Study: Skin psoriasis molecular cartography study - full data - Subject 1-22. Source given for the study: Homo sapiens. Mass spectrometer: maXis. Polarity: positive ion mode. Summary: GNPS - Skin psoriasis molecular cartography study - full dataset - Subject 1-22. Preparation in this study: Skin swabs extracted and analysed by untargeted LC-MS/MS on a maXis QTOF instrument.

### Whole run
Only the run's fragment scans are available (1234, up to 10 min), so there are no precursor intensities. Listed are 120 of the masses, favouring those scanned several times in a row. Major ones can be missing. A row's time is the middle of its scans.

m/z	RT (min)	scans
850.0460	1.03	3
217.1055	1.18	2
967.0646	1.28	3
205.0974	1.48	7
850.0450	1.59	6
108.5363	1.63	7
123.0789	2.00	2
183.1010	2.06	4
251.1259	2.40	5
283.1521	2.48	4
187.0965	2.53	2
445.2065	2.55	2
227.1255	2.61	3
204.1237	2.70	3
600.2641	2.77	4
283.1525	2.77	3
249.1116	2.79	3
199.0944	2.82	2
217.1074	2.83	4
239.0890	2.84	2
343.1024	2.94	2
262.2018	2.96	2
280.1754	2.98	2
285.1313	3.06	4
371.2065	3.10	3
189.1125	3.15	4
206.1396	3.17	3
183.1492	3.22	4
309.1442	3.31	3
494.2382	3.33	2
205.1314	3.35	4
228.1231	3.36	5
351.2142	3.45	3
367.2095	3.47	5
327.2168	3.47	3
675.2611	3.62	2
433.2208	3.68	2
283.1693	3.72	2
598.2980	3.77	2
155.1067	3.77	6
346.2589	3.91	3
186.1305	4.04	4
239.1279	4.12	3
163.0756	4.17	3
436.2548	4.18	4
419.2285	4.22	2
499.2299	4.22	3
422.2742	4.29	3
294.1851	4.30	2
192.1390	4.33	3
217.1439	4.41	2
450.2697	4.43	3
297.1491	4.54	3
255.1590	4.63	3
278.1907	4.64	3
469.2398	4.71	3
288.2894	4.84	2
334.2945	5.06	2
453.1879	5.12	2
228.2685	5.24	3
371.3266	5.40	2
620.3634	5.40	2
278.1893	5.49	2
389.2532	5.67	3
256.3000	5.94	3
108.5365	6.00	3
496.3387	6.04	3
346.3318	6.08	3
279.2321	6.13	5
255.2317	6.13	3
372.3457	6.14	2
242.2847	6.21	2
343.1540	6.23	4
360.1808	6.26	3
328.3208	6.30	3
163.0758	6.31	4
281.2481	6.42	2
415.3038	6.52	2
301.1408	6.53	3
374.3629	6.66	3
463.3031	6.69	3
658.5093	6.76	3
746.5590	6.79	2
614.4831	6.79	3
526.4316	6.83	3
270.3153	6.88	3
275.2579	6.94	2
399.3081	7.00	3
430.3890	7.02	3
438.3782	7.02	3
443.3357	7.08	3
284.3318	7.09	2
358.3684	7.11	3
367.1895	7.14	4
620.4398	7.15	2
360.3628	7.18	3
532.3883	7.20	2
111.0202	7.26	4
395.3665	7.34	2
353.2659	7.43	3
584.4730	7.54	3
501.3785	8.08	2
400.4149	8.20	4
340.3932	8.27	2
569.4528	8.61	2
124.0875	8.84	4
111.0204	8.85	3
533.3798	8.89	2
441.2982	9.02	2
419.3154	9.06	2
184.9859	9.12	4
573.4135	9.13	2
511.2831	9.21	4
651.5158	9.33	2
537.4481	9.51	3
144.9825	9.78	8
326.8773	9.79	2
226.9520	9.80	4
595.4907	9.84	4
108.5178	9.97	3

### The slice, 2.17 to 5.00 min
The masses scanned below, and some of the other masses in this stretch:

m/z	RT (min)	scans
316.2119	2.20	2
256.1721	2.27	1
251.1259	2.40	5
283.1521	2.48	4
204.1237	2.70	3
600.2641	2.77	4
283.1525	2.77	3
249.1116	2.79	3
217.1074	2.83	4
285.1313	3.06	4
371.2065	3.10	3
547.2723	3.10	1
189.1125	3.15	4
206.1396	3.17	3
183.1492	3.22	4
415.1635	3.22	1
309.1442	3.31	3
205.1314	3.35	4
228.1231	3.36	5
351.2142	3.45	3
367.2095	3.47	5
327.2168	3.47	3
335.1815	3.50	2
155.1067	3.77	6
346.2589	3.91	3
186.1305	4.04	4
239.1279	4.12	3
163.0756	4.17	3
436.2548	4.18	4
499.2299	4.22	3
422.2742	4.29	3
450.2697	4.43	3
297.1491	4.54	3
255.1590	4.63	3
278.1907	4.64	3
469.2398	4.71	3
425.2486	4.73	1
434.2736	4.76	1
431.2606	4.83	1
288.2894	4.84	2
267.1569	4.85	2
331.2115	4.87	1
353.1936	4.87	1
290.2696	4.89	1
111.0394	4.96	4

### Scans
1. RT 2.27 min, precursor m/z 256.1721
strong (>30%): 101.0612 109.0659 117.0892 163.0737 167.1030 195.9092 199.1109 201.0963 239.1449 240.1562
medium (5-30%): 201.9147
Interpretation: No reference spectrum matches. No formula scored well. Neutral losses: NH3 to 239.1449. Fragments with one fitting formula: 109.0659 C7H9O+.

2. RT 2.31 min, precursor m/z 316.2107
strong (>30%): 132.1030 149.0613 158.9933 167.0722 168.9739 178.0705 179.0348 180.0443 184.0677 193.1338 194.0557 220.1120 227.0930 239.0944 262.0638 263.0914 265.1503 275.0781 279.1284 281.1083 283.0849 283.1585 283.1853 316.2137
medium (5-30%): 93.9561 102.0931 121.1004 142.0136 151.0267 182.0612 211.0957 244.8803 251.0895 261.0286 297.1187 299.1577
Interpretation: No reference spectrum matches. No formula scored well. Fragments with one fitting formula: 132.1030 C6H14NO2+.

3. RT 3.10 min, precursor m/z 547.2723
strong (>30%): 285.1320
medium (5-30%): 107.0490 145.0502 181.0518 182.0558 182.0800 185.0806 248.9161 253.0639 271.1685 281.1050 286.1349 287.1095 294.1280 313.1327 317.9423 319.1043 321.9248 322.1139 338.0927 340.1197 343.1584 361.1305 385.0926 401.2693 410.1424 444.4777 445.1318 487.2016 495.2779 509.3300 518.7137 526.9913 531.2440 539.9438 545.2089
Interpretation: Ion formula probably C24H44NaO12+. This ion alone may not settle the call.

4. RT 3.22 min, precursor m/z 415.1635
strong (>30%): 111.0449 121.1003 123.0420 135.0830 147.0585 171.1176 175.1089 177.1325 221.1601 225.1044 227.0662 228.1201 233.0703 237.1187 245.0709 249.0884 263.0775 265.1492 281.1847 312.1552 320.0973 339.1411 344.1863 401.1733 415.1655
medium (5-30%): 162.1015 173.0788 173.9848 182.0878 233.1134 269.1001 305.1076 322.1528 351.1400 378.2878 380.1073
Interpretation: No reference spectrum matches. No formula scored well. Fragments with one fitting formula: 171.1176 C13H15+, 111.0449 C6H7O2+.

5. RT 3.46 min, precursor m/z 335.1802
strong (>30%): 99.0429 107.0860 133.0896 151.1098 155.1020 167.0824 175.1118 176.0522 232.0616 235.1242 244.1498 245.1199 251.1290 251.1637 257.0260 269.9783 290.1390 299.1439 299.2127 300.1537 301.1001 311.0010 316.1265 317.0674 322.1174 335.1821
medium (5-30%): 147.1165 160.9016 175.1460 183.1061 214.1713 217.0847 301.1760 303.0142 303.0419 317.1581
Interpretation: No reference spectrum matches. No formula scored well. Fragments with one fitting formula: 147.1165 C11H15+, 107.0860 C8H11+.

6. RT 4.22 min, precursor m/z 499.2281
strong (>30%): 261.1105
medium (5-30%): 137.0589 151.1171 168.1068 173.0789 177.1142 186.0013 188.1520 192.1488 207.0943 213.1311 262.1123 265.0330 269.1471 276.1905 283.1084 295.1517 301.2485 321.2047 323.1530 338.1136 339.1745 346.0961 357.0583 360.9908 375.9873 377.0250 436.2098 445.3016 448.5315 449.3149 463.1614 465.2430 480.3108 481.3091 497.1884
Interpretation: Ion formula probably C26H36NaO8+. A better scan would help confirm this. Confidence 0.75.
Peak formulas, by exact mass:
357.0583: C16H14NaO8+
339.1745: C25H23O+
173.0789: C6H14NaO4+
137.0589: C8H9O2+

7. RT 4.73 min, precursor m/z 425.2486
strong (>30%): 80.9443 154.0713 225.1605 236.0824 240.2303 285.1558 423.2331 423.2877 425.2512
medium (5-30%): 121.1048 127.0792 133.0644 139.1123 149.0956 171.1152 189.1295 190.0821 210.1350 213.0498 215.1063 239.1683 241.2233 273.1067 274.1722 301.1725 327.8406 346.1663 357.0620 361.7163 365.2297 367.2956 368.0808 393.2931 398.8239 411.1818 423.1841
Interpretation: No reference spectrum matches. No formula scored well. Neutral losses: C2H4O2 to 365.2297. Fragments with one fitting formula: 139.1123 C9H15O+.

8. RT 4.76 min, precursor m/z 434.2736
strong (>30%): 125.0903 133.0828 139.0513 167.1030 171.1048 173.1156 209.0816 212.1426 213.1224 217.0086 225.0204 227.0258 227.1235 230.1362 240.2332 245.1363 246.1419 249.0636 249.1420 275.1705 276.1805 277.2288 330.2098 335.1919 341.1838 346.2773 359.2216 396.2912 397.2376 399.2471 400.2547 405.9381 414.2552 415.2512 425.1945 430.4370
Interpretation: Ion formula probably C21H40NO8+. A better scan would help confirm this. Much of the strong signal is not assigned to this ion.

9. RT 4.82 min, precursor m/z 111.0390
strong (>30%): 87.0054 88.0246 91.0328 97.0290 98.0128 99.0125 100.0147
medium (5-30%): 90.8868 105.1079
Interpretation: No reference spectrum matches. No formula scored well. Neutral losses: HF to 91.0328.

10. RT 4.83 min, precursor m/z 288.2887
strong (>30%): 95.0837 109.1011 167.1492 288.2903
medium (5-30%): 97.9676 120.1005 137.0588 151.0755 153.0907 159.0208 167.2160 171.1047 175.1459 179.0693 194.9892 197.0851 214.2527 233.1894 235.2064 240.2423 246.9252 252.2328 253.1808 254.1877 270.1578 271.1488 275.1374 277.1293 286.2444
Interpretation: Ion formula probably C17H38NO2+. A better scan would help confirm this. Much of the strong signal is not assigned to this ion.

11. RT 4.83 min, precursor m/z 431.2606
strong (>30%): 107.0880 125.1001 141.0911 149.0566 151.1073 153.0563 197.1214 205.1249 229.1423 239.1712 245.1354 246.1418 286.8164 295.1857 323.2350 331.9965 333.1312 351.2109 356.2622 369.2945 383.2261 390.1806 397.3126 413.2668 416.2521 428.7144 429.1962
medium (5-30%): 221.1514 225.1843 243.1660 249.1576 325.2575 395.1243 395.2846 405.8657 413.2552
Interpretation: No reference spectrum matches. No formula scored well. Neutral losses: HCl to 395.2846. Fragments with one fitting formula: 151.1073 C5H15N2O3+.

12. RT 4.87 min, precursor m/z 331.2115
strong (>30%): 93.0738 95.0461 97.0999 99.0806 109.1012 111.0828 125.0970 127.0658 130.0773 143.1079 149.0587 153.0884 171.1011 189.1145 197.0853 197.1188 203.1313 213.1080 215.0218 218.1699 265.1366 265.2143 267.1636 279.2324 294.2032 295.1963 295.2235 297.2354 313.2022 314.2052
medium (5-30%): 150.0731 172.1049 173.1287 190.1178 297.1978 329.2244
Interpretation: Ion formula probably C17H31O6+. A better scan would help confirm this. Much of the strong signal is not assigned to this ion.

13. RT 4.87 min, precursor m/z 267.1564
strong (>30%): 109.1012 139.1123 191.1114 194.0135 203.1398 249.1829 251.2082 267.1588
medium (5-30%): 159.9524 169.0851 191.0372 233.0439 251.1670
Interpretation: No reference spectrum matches. No formula scored well. Neutral losses: CH2O2 + H2O to 203.1398. Fragments with one fitting formula: 139.1123 C9H15O+, 109.1012 C8H13+.

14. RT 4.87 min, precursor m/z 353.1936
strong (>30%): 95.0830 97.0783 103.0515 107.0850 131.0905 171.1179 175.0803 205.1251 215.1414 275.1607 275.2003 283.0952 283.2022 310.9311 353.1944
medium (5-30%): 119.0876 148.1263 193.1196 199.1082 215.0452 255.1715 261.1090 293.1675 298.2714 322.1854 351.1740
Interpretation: Ion formula probably C17H30NaO6+. This ion alone may not settle the call.

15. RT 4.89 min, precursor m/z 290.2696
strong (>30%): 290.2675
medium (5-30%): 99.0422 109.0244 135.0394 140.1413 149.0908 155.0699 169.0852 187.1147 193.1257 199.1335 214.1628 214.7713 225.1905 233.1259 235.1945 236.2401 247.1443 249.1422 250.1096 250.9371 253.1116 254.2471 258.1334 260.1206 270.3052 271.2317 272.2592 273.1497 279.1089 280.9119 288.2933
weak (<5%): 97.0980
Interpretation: Ion formula probably C16H36NO3+. A better scan would help confirm this. Much of the strong signal is not assigned to this ion.

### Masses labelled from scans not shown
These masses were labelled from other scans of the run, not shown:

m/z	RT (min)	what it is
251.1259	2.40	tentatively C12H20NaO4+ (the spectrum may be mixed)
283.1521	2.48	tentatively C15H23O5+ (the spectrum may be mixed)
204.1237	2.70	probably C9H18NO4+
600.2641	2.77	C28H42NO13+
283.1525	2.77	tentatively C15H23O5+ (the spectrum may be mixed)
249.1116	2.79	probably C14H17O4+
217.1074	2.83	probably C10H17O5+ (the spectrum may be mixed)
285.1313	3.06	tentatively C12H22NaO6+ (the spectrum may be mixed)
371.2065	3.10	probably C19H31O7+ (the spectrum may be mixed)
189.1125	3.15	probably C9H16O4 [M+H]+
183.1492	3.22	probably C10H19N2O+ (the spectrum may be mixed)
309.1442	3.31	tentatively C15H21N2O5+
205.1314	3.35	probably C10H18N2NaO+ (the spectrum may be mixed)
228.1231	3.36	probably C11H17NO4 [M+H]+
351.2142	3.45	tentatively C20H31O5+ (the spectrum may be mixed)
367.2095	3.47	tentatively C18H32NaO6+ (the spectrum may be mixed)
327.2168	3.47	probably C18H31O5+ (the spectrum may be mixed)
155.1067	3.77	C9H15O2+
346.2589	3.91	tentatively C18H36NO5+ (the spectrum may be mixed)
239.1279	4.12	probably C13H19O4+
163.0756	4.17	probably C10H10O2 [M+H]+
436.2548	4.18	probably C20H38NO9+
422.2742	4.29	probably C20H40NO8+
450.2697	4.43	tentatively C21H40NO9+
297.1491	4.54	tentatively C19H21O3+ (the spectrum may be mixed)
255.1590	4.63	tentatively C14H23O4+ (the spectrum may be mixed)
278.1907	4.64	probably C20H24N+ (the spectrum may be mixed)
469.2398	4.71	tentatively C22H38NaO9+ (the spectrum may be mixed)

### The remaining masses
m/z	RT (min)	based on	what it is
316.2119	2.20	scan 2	no label
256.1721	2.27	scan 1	no label
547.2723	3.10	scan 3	tentatively C24H44NaO12+
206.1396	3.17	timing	probably [M+NH4]+ of the molecule that gives 189.1125 (C9H16O4)
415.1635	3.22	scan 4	no label
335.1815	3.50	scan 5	no label
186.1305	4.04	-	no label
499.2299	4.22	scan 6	tentatively C26H36NaO8+
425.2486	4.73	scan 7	no label
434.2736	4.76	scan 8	tentatively C21H40NO8+ (the spectrum may be mixed)
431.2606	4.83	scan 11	no label
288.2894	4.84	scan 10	tentatively C17H38NO2+ (the spectrum may be mixed)
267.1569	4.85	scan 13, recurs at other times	no label (perhaps background, or a peak's tail)
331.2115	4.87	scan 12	tentatively C17H31O6+ (the spectrum may be mixed)
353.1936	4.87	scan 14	tentatively C17H30NaO6+
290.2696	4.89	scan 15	tentatively C16H36NO3+ (the spectrum may be mixed)
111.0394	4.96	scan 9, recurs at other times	no label (perhaps background, or a peak's tail)

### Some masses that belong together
- At 3.15 min, 2 masses probably come from one molecule, C9H16O4: 189.1125 [M+H]+ and 206.1396 [M+NH4]+.